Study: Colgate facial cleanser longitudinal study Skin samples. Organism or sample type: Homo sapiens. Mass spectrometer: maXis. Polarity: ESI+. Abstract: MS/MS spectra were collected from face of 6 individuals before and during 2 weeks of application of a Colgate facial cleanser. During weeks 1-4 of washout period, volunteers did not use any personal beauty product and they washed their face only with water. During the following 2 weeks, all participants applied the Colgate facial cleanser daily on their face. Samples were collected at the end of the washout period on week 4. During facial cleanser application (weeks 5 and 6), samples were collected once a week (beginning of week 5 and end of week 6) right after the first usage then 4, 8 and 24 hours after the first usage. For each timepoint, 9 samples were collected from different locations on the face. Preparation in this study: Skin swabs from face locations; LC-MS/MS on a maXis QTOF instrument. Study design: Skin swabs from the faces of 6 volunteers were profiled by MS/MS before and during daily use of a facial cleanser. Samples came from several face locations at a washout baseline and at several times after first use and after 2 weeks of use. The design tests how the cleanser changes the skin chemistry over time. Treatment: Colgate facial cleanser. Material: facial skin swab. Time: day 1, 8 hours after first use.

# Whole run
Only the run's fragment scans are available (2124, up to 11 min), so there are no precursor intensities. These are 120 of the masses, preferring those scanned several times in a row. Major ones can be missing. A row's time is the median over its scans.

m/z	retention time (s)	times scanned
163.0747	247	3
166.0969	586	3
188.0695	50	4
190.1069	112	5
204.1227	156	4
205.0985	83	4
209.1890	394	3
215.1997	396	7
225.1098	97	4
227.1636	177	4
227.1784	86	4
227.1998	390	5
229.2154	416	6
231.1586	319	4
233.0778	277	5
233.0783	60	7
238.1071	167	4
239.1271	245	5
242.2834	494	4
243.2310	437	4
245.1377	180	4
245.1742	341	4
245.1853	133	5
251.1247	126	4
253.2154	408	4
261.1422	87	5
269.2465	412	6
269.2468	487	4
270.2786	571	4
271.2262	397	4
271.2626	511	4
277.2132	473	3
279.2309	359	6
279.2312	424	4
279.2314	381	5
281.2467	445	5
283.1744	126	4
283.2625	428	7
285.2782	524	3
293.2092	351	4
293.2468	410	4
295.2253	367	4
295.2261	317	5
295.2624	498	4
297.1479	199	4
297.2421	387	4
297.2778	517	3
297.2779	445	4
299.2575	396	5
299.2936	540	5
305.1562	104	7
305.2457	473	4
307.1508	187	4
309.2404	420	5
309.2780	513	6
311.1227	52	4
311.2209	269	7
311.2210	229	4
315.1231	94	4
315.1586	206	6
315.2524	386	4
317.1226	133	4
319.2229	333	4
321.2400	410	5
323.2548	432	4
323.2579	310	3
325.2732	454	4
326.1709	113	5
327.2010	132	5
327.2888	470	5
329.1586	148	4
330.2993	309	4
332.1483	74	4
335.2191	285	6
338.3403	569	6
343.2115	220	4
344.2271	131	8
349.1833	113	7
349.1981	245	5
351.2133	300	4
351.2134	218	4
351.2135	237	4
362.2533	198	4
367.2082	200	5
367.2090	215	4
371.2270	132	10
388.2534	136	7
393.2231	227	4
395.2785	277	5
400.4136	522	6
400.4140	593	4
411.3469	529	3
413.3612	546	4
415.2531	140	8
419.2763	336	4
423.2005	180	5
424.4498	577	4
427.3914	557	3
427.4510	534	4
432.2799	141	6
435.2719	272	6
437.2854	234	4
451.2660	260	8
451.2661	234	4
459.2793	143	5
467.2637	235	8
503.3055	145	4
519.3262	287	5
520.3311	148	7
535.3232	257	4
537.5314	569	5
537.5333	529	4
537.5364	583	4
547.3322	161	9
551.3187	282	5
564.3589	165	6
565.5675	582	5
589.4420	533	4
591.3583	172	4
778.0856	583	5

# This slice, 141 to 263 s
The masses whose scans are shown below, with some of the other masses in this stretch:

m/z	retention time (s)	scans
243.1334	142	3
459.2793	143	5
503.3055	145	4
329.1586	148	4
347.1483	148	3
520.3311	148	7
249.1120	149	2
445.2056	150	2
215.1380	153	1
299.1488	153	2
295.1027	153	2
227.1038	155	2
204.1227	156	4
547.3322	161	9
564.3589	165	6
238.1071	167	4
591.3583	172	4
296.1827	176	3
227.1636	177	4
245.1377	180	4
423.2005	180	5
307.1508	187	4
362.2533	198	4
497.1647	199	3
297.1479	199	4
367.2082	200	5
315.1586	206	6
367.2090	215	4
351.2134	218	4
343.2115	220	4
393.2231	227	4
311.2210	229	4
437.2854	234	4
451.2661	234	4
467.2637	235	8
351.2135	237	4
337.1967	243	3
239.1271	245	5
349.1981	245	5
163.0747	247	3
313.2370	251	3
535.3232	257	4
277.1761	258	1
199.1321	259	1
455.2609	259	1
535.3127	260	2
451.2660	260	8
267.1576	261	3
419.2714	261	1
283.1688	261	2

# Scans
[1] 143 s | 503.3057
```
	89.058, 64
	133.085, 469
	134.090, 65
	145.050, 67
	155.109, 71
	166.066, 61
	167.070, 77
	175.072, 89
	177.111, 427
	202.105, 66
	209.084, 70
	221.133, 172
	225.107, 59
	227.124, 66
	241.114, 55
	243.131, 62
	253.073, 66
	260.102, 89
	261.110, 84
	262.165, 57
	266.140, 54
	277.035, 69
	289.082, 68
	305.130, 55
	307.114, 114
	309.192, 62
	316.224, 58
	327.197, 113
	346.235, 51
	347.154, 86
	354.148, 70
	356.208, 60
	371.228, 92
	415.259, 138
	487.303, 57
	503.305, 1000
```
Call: Likely undecaethylene glycol, OCCOCCOCCOCCOCCOCCOCCOCCOCCOCCOCCO (C22H46O12, [M+H]+).

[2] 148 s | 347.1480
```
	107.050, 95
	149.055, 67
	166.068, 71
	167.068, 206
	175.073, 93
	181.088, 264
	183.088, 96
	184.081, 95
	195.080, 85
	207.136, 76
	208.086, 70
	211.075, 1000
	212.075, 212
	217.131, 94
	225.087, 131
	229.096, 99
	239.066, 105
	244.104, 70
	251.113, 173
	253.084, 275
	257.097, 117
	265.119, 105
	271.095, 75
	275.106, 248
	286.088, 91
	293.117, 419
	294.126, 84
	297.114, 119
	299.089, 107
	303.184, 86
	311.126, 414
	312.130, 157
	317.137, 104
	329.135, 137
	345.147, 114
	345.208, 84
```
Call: C19H23O6+; most likely C19H22O6 as [M+H]+. No structure assigned. Estimated probability 0.74.
Fragment ions:
329.135 C19H21O5+ (loss of H2O)
317.137 C18H21O5+ (loss of CH2O)
311.126 C19H19O4+ (loss of 2 H2O)
299.089 C17H15O5+
293.117 C19H17O3+ (loss of 3 H2O)
275.106 C19H15O2+
271.095 C16H15O4+ (loss of C3H8O2)
253.084 C16H13O3+
211.075 C14H11O2+
207.136 C13H19O2+
195.080 C14H11O+

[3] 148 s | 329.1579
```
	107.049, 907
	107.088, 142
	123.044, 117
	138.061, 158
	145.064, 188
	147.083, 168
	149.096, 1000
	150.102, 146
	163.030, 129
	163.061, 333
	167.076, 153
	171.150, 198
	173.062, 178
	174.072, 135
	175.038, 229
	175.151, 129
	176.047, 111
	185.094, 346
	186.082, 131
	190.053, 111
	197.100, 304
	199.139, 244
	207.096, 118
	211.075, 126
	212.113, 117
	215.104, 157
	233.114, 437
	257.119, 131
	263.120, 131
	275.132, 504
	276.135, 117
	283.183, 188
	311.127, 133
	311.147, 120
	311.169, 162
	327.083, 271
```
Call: Best ion formula, uncertain: C16H25O7+. Some main peaks are unassigned, so the spectrum may be mixed.

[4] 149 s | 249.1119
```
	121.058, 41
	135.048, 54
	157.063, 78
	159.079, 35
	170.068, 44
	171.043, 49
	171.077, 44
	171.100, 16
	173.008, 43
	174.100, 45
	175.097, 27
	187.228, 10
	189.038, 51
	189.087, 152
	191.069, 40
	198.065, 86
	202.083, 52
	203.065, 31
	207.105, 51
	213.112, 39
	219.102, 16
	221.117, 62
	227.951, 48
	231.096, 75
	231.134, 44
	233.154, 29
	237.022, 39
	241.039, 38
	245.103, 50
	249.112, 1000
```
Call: Best ion formula, uncertain: C14H17O4+.

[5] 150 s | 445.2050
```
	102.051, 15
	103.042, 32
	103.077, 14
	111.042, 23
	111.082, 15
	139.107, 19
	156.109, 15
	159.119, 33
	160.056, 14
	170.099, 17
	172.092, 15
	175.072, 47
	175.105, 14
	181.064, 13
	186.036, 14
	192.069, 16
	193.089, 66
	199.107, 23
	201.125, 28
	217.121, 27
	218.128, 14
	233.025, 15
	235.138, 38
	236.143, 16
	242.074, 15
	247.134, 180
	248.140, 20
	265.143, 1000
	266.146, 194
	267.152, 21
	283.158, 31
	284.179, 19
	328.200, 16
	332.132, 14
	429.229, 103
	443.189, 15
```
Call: C21H33O10+; most likely C21H32O10 as [M+H]+. No structure assigned. A better scan would help confirm this. Estimated probability 0.78.
Fragment ions:
265.143 C15H21O4+
247.134 C15H19O3+
Structure candidates for C21H32O10 [M+H]+, most likely first:
dihydrophaseic acid 4-O-glucoside, CC(C=CC1(O)C2(C)COC1(C)CC(OC1OC(CO)C(O)C(O)C1O)C2)=CC(=O)O: 0.38
other: 0.62

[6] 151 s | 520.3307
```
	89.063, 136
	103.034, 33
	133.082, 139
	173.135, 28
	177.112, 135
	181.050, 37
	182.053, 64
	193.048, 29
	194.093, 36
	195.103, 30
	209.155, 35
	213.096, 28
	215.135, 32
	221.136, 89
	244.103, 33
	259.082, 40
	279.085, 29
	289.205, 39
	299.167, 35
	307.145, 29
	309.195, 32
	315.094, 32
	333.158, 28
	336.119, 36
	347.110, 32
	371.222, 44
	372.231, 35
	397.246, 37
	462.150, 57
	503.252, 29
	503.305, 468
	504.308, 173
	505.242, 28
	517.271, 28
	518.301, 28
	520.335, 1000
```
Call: Elutes with scan 1, and together they fit one molecule, C22H46O12, as [M+H]+ there and [M+NH4]+ here. Likely undecaethylene glycol, OCCOCCOCCOCCOCCOCCOCCOCCOCCOCCOCCO (C22H46O12, [M+NH4]+). A better scan would help confirm this. Estimated probability 0.85.
Fragment ions:
520.335 precursor
503.305 C22H47O12+ (loss of NH3)
299.167 C12H27O8+
244.103 C7H18NO8+
221.136 C10H21O5+ (piece *CCOCCOCCOCCOCCO)
213.096 C7H17O7+
193.048 C10H9O4+
181.050 C9H9O4+
177.112 C8H17O4+ (piece *CCOCCOCCOCCO)
Structure candidates for C22H46O12 [M+NH4]+, most likely first:
undecaethylene glycol, OCCOCCOCCOCCOCCOCCOCCOCCOCCOCCOCCO: 0.85
other: 0.15

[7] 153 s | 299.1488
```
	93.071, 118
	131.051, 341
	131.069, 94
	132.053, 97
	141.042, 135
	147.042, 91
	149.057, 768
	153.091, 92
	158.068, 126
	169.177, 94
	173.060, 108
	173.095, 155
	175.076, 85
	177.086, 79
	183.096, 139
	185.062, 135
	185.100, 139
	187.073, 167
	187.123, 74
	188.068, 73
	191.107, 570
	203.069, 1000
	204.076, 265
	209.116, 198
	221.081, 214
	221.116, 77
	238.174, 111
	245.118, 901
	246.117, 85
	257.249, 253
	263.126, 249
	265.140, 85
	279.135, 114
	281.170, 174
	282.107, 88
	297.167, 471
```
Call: Best ion formula, uncertain: C15H23O6+. A better scan would help confirm this.

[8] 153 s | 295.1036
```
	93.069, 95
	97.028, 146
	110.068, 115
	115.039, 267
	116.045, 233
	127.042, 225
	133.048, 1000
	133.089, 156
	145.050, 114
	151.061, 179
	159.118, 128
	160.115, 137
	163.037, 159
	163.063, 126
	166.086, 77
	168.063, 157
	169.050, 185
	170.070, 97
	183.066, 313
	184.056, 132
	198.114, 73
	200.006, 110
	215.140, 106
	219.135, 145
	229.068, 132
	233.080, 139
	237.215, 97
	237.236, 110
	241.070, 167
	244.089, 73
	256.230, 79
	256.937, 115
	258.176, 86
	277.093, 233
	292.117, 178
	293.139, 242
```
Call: Ion formula C11H19O9+; adduct and structure open. A better scan would help confirm this.

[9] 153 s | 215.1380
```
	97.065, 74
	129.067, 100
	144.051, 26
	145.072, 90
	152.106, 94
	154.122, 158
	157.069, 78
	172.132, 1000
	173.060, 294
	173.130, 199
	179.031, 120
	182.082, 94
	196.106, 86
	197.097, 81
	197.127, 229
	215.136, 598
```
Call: Precursor loses H2O to 197.127, HNCO to 172.132. Formula candidates: C10H19N2O3+, score 0.86. Top candidate: [M+H]+ of C10H18N2O3. If C10H19N2O3+: assigned product ions: 197.127 C10H17N2O2+, 172.132 C9H18NO2+, 154.122 C9H16NO+, 152.106 C9H14NO+, 97.065 C6H9O+. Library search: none.

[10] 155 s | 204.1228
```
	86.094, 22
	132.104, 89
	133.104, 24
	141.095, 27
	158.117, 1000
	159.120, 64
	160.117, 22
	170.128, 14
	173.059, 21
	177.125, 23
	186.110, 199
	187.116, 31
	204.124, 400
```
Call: Ion formula C9H18NO4+; adduct and structure open. A better scan would help confirm this. Estimated probability 0.97.
Fragment ions:
204.124 precursor
186.110 C9H16NO3+ (loss of H2O)
158.117 C8H16NO2+ (loss of CH2O2)

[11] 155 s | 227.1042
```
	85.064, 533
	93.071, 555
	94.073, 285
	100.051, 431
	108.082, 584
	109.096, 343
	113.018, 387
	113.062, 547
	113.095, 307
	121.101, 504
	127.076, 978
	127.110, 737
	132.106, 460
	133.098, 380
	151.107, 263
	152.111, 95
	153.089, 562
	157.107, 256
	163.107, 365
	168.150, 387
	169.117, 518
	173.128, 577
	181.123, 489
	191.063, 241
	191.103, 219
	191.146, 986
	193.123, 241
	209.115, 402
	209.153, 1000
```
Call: Small ions: 127.076 C7H11O2+, 121.101 C9H13+, 108.082 C7H10N+. Formula: undetermined. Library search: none.

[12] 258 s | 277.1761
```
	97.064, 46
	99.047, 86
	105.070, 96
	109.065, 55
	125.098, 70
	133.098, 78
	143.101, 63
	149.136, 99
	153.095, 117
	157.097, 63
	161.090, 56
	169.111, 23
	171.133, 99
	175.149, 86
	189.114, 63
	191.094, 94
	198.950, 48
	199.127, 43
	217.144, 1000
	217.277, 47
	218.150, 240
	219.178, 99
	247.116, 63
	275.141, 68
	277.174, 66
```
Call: Small ions: 161.090 C6H13N2O3+. Formula candidates: C12H25N2O5+, score 0.13. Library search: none.

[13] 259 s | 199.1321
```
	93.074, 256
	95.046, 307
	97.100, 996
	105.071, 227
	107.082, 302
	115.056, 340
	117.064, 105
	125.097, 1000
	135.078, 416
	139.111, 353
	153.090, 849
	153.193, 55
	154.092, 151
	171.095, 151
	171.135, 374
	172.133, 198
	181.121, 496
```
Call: Ion formula C11H19O3+; adduct and structure open. A better scan would help confirm this. Estimated probability 0.96.
Fragment ions:
181.121 C11H17O2+ (loss of H2O)
153.090 C9H13O2+ (loss of C2H6O)
139.111 C9H15O+ (loss of C2H4O2)
125.097 C8H13O+ (loss of C3H6O2)
105.071 C8H9+
97.100 C7H13+
Structure candidates, most likely first:
azelaic acid monoethyl ester, CCOC(=O)CCCCCCCC(=O)O as [M+H-H2O]+: 0.10
ethyl (1R,2R)-1,2-dimethyl-6-oxocyclohexane-1-carboxylate, CCOC(=O)C1(C)C(=O)CCCC1C as [M+H]+: 0.04
other: 0.86

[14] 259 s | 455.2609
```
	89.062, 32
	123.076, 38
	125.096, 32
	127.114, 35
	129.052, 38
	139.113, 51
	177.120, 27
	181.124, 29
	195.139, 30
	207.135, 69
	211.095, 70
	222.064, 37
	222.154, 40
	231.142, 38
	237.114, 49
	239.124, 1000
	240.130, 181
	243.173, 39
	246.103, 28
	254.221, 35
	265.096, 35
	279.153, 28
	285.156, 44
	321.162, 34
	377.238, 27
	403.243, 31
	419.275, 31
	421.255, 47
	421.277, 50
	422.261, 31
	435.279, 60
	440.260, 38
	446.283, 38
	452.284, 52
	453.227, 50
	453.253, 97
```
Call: Best ion formula, uncertain: C22H40NaO8+. Estimated probability 0.62.
Fragment ions:
285.156 C11H25O8+
239.124 C11H20NaO4+
211.095 C11H15O4+
207.135 C11H20NaO2+

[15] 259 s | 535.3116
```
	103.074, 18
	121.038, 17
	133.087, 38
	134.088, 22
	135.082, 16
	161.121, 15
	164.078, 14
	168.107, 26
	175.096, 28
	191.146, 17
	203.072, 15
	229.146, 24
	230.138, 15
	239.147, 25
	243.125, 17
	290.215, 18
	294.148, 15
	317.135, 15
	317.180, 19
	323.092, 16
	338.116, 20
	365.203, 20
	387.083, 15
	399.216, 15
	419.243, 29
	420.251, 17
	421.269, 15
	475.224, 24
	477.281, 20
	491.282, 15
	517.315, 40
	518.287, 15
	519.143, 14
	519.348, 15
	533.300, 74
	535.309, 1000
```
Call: Best ion formula, uncertain: C24H48NaO11+. This ion alone may not settle the call.

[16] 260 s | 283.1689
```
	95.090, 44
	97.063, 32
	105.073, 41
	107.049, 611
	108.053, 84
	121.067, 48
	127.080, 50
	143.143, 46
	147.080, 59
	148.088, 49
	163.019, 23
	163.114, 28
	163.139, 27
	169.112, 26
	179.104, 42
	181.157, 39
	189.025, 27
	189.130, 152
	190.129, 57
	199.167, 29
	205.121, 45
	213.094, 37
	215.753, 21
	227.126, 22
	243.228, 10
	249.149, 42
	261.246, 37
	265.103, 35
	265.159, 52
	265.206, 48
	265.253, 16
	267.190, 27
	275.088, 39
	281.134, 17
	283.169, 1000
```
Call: C19H23O2+; most likely C19H22O2 as [M+H]+. No structure assigned. Estimated probability 0.82.
Fragment ions:
283.169 precursor
265.159 C19H21O+ (loss of H2O)
205.121 C13H17O2+ (loss of C6H6)
147.080 C10H11O+
107.049 C7H7O+

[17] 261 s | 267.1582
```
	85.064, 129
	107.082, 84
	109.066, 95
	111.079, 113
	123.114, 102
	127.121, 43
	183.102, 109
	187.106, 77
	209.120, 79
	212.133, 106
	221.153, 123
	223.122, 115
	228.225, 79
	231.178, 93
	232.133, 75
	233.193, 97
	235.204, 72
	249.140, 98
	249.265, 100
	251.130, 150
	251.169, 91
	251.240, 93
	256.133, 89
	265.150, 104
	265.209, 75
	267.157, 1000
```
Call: Best ion formula, uncertain: C15H23O4+.

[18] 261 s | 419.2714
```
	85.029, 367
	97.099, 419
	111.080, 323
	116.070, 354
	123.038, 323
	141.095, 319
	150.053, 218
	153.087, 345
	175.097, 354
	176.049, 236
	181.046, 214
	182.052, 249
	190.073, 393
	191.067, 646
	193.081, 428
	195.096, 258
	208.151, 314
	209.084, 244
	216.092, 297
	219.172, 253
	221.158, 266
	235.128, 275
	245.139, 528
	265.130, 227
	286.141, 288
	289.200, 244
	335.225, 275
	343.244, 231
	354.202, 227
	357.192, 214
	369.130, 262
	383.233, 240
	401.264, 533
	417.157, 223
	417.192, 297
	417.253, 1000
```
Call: Small ions: 116.070 C5H10NO2+, 85.029 C4H5O2+. Formula: undetermined. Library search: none.

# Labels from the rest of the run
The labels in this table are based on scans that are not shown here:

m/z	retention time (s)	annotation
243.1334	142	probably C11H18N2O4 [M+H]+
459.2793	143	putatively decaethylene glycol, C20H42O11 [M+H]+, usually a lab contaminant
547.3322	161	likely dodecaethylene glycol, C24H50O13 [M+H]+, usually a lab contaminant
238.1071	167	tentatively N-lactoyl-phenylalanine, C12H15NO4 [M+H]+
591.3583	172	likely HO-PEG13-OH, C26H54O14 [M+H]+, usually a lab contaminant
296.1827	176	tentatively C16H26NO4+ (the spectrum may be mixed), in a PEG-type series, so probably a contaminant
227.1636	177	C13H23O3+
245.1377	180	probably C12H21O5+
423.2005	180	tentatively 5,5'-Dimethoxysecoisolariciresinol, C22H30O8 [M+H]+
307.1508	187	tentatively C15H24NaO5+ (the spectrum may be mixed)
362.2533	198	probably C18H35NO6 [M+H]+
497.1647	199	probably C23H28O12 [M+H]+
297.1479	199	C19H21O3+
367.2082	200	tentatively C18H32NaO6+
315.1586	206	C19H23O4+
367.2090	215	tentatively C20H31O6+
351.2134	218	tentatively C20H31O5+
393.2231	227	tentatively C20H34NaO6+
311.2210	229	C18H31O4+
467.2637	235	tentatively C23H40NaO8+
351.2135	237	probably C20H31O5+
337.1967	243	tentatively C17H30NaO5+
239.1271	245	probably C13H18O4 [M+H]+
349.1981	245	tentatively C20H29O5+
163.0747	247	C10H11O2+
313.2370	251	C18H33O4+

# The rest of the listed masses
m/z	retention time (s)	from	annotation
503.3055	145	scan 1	likely undecaethylene glycol, C22H46O12 [M+H]+, usually a lab contaminant
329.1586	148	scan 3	tentatively C16H25O7+ (the spectrum may be mixed)
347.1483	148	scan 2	probably C19H22O6 [M+H]+
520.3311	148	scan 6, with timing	probably [M+NH4]+ of the molecule that gives 503.3055 (likely undecaethylene glycol), usually a lab contaminant
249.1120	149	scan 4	tentatively C14H17O4+
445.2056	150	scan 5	probably C21H32O10 [M+H]+
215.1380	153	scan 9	not assigned
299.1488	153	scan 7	tentatively C15H23O6+
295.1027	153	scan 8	probably C11H19O9+
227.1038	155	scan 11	not assigned
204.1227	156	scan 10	probably C9H18NO4+
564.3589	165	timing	probably [M+NH4]+ of the molecule that gives 547.3322 (likely dodecaethylene glycol), usually a lab contaminant
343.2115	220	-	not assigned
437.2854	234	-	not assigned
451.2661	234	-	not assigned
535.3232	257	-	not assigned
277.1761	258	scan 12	not assigned
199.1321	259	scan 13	probably C11H19O3+
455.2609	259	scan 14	tentatively C22H40NaO8+
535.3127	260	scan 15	tentatively C24H48NaO11+
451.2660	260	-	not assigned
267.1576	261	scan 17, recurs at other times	tentatively C15H23O4+ (perhaps background, or a peak's tail)
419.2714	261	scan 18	not assigned
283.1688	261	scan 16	probably C19H22O2 [M+H]+

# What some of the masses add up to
- At 145 s, 2 masses probably come from one molecule, likely undecaethylene glycol (C22H46O12), usually a lab contaminant: 503.3055 [M+H]+ and 520.3311 [M+NH4]+.
- At 161 s, 2 masses probably come from one molecule, likely dodecaethylene glycol (C24H50O13), usually a lab contaminant: 547.3322 [M+H]+ and 564.3589 [M+NH4]+.